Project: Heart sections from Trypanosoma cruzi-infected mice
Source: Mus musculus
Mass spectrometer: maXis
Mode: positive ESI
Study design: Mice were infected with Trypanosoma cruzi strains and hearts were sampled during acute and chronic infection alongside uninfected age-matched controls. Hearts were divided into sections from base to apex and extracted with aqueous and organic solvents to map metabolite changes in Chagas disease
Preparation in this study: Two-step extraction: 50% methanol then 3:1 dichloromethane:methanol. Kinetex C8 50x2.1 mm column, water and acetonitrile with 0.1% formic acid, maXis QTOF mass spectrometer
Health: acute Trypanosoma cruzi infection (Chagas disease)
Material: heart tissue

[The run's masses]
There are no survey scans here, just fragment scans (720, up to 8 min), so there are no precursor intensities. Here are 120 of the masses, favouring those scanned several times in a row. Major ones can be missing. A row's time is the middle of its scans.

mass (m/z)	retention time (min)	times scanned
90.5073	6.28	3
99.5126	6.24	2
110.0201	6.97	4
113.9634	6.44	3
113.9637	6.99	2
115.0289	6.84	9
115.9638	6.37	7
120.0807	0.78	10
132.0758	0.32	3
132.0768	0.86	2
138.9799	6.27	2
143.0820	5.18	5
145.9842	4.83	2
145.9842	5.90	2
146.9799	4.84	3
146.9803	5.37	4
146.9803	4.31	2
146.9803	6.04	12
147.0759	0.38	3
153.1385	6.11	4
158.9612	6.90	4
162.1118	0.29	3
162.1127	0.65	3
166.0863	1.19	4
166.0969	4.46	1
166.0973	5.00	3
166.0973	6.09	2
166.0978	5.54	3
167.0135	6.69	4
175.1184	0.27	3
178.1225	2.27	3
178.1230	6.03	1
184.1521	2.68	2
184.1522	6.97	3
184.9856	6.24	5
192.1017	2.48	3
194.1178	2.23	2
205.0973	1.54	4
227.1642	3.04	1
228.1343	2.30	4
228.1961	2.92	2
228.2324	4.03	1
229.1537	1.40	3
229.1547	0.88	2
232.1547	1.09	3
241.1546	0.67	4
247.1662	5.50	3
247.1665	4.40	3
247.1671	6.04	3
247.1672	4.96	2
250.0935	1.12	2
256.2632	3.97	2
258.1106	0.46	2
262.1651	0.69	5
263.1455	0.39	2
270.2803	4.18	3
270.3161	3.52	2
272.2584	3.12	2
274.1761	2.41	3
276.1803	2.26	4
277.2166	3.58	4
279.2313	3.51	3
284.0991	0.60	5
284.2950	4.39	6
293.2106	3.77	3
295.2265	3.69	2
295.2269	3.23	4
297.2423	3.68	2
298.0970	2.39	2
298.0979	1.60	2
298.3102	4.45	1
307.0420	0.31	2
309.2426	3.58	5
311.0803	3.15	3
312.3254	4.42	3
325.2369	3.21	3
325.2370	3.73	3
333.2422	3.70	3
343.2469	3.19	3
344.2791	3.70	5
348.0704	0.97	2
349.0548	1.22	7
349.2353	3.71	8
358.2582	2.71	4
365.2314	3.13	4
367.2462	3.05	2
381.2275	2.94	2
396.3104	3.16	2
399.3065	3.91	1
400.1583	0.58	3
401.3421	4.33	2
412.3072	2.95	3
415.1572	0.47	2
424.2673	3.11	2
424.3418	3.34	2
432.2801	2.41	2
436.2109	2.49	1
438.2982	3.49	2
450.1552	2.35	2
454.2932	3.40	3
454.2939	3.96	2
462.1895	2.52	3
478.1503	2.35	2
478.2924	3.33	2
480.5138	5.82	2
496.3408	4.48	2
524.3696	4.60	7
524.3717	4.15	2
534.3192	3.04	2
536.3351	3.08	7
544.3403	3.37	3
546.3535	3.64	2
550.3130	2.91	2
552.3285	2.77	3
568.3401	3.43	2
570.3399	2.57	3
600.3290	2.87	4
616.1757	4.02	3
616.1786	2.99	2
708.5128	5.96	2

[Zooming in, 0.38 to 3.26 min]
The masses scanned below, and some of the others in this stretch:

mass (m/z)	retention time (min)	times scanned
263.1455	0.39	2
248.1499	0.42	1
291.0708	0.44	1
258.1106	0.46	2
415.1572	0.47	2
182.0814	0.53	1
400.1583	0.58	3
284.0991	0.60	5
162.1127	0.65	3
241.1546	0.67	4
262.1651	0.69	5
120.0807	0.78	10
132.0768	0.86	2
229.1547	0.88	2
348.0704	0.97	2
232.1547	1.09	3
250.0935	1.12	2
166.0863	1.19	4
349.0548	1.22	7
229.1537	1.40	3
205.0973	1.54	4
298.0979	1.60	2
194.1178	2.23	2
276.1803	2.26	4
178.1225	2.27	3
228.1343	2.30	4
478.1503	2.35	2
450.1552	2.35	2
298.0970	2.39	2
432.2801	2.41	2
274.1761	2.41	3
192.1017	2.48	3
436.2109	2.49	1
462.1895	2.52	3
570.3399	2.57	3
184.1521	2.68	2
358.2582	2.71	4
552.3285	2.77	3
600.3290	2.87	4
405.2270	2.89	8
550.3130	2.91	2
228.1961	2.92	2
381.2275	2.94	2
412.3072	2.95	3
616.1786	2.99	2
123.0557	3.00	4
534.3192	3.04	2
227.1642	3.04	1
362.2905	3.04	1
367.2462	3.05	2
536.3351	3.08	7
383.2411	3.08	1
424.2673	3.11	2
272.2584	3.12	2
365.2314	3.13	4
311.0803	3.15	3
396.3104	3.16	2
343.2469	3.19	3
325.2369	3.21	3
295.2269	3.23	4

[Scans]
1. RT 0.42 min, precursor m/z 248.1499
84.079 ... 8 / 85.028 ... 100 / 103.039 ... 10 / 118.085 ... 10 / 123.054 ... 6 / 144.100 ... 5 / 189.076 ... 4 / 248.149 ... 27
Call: Composition C11H22NO5+; not identified further.
Peaks:
248.149 C11H22NO5+ precursor
189.076 C8H13O5+ loss of C3H9N
103.039 C4H7O3+
85.028 C4H5O2+
84.079 C5H10N+

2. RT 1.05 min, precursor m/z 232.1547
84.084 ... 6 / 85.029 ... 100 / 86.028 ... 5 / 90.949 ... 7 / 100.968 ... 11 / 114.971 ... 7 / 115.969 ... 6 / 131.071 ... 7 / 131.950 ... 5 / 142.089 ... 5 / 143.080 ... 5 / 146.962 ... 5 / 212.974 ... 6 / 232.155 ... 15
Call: Composition C11H22NO4+; not identified further.
Peaks:
232.155 C11H22NO4+ precursor
131.071 C6H11O3+
85.029 C4H5O2+

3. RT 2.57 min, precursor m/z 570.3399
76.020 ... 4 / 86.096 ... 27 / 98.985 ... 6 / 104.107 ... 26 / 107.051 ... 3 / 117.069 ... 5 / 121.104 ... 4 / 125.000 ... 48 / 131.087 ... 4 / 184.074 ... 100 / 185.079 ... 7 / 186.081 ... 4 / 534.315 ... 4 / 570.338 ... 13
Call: Low-mass fragments fit 104.107 C5H14NO+, 86.096 C5H12N+. Often a marker: 104.107 (choline); isomers are possible.

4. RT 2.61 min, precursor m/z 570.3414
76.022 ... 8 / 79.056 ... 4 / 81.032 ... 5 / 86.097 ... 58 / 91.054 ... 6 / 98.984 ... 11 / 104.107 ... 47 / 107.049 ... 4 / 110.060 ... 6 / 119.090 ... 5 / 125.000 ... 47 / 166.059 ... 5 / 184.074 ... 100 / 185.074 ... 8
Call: Low-mass fragments fit 104.107 C5H14NO+, 86.097 C5H12N+. Often a marker: 104.107 (choline); isomers are possible.

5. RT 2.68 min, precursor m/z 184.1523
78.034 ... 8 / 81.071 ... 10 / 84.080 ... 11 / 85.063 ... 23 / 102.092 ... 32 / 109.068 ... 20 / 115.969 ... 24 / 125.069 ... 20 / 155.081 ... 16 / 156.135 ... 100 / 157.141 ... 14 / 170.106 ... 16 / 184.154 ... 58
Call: Reads as inorganic or metal-containing ion. A better scan would help confirm this.

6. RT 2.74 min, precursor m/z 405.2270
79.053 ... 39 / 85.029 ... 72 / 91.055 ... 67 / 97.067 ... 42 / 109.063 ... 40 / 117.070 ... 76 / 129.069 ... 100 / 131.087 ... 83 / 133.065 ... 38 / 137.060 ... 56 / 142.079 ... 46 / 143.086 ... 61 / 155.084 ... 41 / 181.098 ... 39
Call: C23H33O6+; most likely C23H32O6 as [M+H]+. No structure assigned.
Peaks:
155.084 C12H11+
143.086 C11H11+
137.060 C8H9O2+
133.065 C9H9O+
131.087 C10H11+
129.069 C10H9+
117.070 C9H9+
91.055 C7H7+
85.029 C4H5O2+

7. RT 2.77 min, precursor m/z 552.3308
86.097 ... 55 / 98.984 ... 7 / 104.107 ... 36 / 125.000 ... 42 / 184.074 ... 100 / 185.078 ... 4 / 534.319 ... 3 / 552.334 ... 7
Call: Tentatively the lipid PC 18:1;O (C26H50NO9P, [M+H]+).
Peaks:
552.334 C26H51NO9P+ precursor
184.074 C5H15NO4P+
125.000 C2H6O4P+
104.107 C5H14NO+
98.984 H4O4P+
86.097 C5H12N+

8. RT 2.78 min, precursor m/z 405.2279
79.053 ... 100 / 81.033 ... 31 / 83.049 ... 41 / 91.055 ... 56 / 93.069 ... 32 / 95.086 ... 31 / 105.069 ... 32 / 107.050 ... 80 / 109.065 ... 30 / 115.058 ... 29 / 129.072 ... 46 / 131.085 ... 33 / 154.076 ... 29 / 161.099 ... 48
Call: C23H33O6+; most likely C23H32O6 as [M+H]+. No structure assigned.
Candidates for C23H32O6 [M+H]+, with the chance of each:
O=C(O)CCCC1CCC2C(CC(O)C2C=CC(O)COc2ccccc2)OC1 0.32
other 0.68
Peaks:
131.085 C10H11+
109.065 C7H9O+
107.050 C7H7O+
105.069 C8H9+
95.086 C7H11+
93.069 C7H9+
91.055 C7H7+
83.049 C5H7O+
81.033 C5H5O+
79.053 C6H7+

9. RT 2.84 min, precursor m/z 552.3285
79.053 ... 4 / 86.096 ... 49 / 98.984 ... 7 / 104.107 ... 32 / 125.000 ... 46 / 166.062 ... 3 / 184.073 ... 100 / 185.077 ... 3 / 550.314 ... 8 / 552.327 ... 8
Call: Tentatively the lipid PC 18:1;O (C26H50NO9P, [M+H]+).
Peaks:
552.327 C26H51NO9P+ precursor
184.073 C5H15NO4P+
125.000 C2H6O4P+
104.107 C5H14NO+
98.984 H4O4P+
86.096 C5H12N+

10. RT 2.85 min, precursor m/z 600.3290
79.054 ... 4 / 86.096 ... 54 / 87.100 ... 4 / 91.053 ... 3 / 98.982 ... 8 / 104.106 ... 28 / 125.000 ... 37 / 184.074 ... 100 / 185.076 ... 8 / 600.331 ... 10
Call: C30H51NO9P+; most likely C30H50NO9P as [M+H]+. No structure assigned.
Peaks:
600.331 C30H51NO9P+ precursor
184.074 C5H15NO4P+
125.000 C2H6O4P+
104.106 C5H14NO+
86.096 C5H12N+

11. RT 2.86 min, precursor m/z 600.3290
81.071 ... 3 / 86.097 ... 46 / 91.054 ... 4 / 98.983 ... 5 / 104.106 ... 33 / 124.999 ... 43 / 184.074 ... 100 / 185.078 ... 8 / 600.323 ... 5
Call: C30H51NO9P+; most likely C30H50NO9P as [M+H]+. No structure assigned.
Peaks:
184.074 C5H15NO4P+
124.999 C2H6O4P+
104.106 C5H14NO+
98.983 H4O4P+
91.054 C7H7+
86.097 C5H12N+

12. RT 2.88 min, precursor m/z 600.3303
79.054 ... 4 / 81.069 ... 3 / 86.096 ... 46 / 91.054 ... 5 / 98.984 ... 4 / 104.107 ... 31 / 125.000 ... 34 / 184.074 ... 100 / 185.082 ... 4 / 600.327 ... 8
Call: C30H51NO9P+; most likely C30H50NO9P as [M+H]+. No structure assigned.
Peaks:
600.327 C30H51NO9P+ precursor
184.074 C5H15NO4P+
125.000 C2H6O4P+
104.107 C5H14NO+
91.054 C7H7+
86.096 C5H12N+
79.054 C6H7+

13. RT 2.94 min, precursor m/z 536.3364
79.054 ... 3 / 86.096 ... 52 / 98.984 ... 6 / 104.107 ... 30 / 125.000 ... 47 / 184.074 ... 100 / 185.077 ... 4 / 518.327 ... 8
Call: C26H51NO8P+; most likely C26H50NO8P as [M+H]+. No structure assigned.
Peaks:
518.327 C26H49NO7P+ loss of H2O
184.074 C5H15NO4P+
125.000 C2H6O4P+
104.107 C5H14NO+
98.984 H4O4P+
86.096 C5H12N+

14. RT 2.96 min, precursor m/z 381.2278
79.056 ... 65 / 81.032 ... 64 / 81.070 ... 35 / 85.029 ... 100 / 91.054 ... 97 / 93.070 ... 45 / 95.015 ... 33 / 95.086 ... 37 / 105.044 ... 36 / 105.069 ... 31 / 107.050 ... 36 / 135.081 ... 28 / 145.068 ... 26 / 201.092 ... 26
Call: Best ion formula, uncertain: C21H33O6+.
Peaks:
201.092 C13H13O2+
135.081 C9H11O+
107.050 C7H7O+
105.069 C8H9+
95.086 C7H11+
93.070 C7H9+
91.054 C7H7+
85.029 C4H5O2+
81.070 C6H9+
81.032 C5H5O+

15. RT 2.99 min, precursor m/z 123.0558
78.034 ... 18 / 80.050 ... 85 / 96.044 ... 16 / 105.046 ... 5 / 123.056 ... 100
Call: [M+H]+ of C6H6N2O, probably Nicotinamide, NC(=O)c1cccnc1.
Candidates for C6H6N2O [M+H]+, with the chance of each:
Nicotinamide, NC(=O)c1cccnc1 0.90
other 0.10
Peaks:
123.056 C6H7N2O+ precursor
105.046 C6H5N2+ loss of H2O
96.044 C5H6NO+ loss of HCN
80.050 C5H6N+ loss of HNCO
78.034 C5H4N+ loss of CH3NO

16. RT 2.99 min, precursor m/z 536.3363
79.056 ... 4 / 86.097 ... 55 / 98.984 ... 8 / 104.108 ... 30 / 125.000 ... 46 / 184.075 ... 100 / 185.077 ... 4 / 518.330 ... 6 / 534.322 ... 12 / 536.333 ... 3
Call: C26H51NO8P+; most likely C26H50NO8P as [M+H]+. No structure assigned.
Peaks:
536.333 C26H51NO8P+ precursor
125.000 C2H6O4P+
104.108 C5H14NO+
98.984 H4O4P+
86.097 C5H12N+

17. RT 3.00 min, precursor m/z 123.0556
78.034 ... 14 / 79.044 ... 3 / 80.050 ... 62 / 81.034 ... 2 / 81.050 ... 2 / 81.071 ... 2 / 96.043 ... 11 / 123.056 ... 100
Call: [M+H]+ of C6H6N2O, probably Nicotinamide, NC(=O)c1cccnc1.
Candidates for C6H6N2O [M+H]+, with the chance of each:
Nicotinamide, NC(=O)c1cccnc1 0.89
other 0.11
Peaks:
123.056 C6H7N2O+ precursor
96.043 C5H6NO+ loss of HCN
80.050 C5H6N+ loss of HNCO
78.034 C5H4N+ loss of CH3NO

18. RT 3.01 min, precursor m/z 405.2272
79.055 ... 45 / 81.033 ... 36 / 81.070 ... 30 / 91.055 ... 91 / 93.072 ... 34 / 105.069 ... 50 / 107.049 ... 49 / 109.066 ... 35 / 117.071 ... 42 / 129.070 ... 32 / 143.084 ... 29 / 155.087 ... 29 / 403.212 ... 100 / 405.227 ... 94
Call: Low-mass fragments fit 129.070 C10H9+, 117.071 C9H9+, 91.055 C7H7+, 81.070 C6H9+, 79.055 C6H7+. Often a marker: 91.055 (benzyl or tropylium); isomers are possible.

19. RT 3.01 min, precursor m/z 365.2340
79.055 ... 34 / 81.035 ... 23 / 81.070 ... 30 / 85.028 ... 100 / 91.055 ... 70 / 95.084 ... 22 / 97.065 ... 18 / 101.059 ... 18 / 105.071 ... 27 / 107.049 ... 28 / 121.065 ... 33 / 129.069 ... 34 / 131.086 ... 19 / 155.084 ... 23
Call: Composition C21H33O5+; not identified further.
Peaks:
155.084 C12H11+
131.086 C10H11+
129.069 C10H9+
121.065 C8H9O+
107.049 C7H7O+
105.071 C8H9+
101.059 C5H9O2+
97.065 C6H9O+
91.055 C7H7+
85.028 C4H5O2+
81.070 C6H9+
81.035 C5H5O+
79.055 C6H7+

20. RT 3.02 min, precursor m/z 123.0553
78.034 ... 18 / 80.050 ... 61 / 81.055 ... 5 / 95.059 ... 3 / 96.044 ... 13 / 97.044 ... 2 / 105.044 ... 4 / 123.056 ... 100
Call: Composition C6H7N2O+; not identified further.
Peaks:
123.056 C6H7N2O+ precursor
105.044 C6H5N2+ loss of H2O
96.044 C5H6NO+ loss of HCN
80.050 C5H6N+ loss of HNCO
78.034 C5H4N+ loss of CH3NO

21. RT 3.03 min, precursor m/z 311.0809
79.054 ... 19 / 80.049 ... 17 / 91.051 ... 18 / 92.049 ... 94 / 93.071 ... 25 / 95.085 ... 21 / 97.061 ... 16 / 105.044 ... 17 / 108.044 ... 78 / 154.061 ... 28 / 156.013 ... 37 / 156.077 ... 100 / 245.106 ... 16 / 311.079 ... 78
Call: Level 3: C12H14N4O4S | [M+H]+ | Sulfadimethoxine or isomer | COc1cc(NS(=O)(=O)c2ccc(N)cc2)nc(OC)n1 Alternative with the same formula: Sulfadoxine (COc1ncnc(NS(=O)(=O)c2ccc(N)cc2)c1OC).
Peaks:
311.079 C12H15N4O4S+ precursor
156.077 C6H10N3O2+
154.061 C6H8N3O2+
108.044 C6H6NO+
92.049 C6H6N+
80.049 C5H6N+

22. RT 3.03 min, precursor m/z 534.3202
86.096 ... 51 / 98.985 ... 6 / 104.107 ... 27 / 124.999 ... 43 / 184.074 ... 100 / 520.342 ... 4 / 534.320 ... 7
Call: Probably PC 18:2, C26H48NO8P, as [M+H]+.
Peaks:
534.320 C26H49NO8P+ precursor
184.074 C5H15NO4P+
124.999 C2H6O4P+
104.107 C5H14NO+
98.985 H4O4P+
86.096 C5H12N+

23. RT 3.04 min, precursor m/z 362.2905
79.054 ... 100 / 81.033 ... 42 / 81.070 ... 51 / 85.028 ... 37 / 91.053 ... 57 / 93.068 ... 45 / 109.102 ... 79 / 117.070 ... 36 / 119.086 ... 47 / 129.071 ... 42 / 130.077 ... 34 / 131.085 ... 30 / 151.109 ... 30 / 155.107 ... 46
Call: Composition C19H40NO5+; not identified further.
Peaks:
155.107 C9H15O2+
131.085 C10H11+
129.071 C10H9+
119.086 C9H11+
117.070 C9H9+
109.102 C8H13+
91.053 C7H7+
85.028 C4H5O2+
81.070 C6H9+
81.033 C5H5O+
79.054 C6H7+

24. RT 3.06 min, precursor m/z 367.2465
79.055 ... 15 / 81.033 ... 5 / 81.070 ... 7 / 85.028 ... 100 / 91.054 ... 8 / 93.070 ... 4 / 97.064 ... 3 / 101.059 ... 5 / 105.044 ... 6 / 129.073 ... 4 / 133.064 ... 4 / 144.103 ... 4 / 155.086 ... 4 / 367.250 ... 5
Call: Composition C21H35O5+; not identified further. A better scan would help confirm this.
Peaks:
367.250 C21H35O5+ precursor
133.064 C9H9O+
101.059 C5H9O2+
91.054 C7H7+
85.028 C4H5O2+
81.070 C6H9+
81.033 C5H5O+
79.055 C6H7+

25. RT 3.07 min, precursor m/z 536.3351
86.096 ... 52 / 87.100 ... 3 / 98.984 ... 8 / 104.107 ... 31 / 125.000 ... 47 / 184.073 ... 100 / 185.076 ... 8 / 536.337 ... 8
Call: C26H51NO8P+; most likely C26H50NO8P as [M+H]+. No structure assigned.
Peaks:
536.337 C26H51NO8P+ precursor
184.073 C5H15NO4P+
125.000 C2H6O4P+
104.107 C5H14NO+
98.984 H4O4P+
86.096 C5H12N+

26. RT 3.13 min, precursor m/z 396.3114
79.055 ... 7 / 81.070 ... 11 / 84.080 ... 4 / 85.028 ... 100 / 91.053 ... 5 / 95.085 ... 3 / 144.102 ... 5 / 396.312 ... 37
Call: Composition C23H42NO4+; not identified further.
Peaks:
396.312 C23H42NO4+ precursor
144.102 C7H14NO2+
91.053 C7H7+
85.028 C4H5O2+
84.080 C5H10N+
81.070 C6H9+
79.055 C6H7+

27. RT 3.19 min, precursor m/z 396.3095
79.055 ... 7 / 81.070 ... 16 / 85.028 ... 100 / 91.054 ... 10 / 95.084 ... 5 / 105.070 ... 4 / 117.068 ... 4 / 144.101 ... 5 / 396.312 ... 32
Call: Composition C23H42NO4+; not identified further.
Peaks:
396.312 C23H42NO4+ precursor
144.101 C7H14NO2+
95.084 C7H11+
91.054 C7H7+
85.028 C4H5O2+
81.070 C6H9+
79.055 C6H7+

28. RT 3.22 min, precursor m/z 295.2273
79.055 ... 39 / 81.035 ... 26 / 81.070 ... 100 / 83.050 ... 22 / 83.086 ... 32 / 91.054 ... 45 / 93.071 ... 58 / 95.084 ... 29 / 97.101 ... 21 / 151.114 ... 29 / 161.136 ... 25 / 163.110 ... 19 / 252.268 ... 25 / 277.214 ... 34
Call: Best ion formula, uncertain: C18H31O3+.
Peaks:
277.214 C18H29O2+ loss of H2O
97.101 C7H13+
93.071 C7H9+
91.054 C7H7+
83.086 C6H11+
83.050 C5H7O+
81.070 C6H9+
81.035 C5H5O+
79.055 C6H7+

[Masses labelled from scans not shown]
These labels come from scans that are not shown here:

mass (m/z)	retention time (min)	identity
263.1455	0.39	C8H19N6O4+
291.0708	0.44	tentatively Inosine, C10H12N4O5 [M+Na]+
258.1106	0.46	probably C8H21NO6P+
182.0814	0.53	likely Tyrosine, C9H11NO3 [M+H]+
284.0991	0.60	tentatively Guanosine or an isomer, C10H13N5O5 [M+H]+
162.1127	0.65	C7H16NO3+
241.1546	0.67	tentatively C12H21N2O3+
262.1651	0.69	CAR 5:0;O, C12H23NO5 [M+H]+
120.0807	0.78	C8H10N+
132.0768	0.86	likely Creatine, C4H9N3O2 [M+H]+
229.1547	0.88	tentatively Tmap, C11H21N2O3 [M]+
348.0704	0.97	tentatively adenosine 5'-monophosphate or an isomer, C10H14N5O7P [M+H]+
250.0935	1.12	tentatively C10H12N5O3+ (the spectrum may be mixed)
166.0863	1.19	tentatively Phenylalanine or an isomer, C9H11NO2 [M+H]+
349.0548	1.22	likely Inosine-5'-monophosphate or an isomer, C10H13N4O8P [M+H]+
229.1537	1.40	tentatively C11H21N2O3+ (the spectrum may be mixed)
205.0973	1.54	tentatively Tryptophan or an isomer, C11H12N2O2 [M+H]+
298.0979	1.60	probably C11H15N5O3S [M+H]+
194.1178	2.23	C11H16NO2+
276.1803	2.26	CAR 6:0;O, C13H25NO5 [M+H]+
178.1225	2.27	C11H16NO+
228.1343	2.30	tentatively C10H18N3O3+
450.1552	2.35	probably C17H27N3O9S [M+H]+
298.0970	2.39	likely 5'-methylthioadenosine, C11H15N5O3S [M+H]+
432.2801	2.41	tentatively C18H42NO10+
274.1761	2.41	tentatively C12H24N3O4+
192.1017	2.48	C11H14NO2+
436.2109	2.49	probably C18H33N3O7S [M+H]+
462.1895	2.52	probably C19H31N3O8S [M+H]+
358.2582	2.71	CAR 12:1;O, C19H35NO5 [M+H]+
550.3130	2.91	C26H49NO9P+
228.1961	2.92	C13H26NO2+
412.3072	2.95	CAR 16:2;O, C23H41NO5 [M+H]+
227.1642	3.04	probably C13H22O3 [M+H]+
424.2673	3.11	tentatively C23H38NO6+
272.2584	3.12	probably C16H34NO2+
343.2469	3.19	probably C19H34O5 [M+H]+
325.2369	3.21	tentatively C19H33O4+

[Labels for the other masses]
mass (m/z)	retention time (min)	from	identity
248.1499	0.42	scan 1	C11H22NO5+
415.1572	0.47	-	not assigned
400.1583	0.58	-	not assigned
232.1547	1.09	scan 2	C11H22NO4+
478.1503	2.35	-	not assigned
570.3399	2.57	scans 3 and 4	not assigned
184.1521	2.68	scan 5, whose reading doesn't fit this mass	not assigned
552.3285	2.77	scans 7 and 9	tentatively PC 18:1;O, C26H50NO9P [M+H]+
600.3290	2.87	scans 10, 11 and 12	probably C30H50NO9P [M+H]+
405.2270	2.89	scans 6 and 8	probably C23H32O6 [M+H]+
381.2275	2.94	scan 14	tentatively C21H33O6+
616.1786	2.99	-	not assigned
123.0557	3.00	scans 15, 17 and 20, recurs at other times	likely Nicotinamide, C6H6N2O [M+H]+ (perhaps background, or a peak's tail)
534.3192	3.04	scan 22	likely PC 18:2, C26H48NO8P [M+H]+
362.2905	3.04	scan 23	C19H40NO5+
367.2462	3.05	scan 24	probably C21H35O5+
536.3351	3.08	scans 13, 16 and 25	probably C26H50NO8P [M+H]+
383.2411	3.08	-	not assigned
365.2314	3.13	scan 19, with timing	C21H33O5+, though it may just be [M+Na]+ of the molecule that gives 343.2469 (C19H34O5)
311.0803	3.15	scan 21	tentatively Sulfadimethoxine or an isomer, C12H14N4O4S [M+H]+, often an added standard
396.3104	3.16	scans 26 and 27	C23H42NO4+
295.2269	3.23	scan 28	tentatively C18H31O3+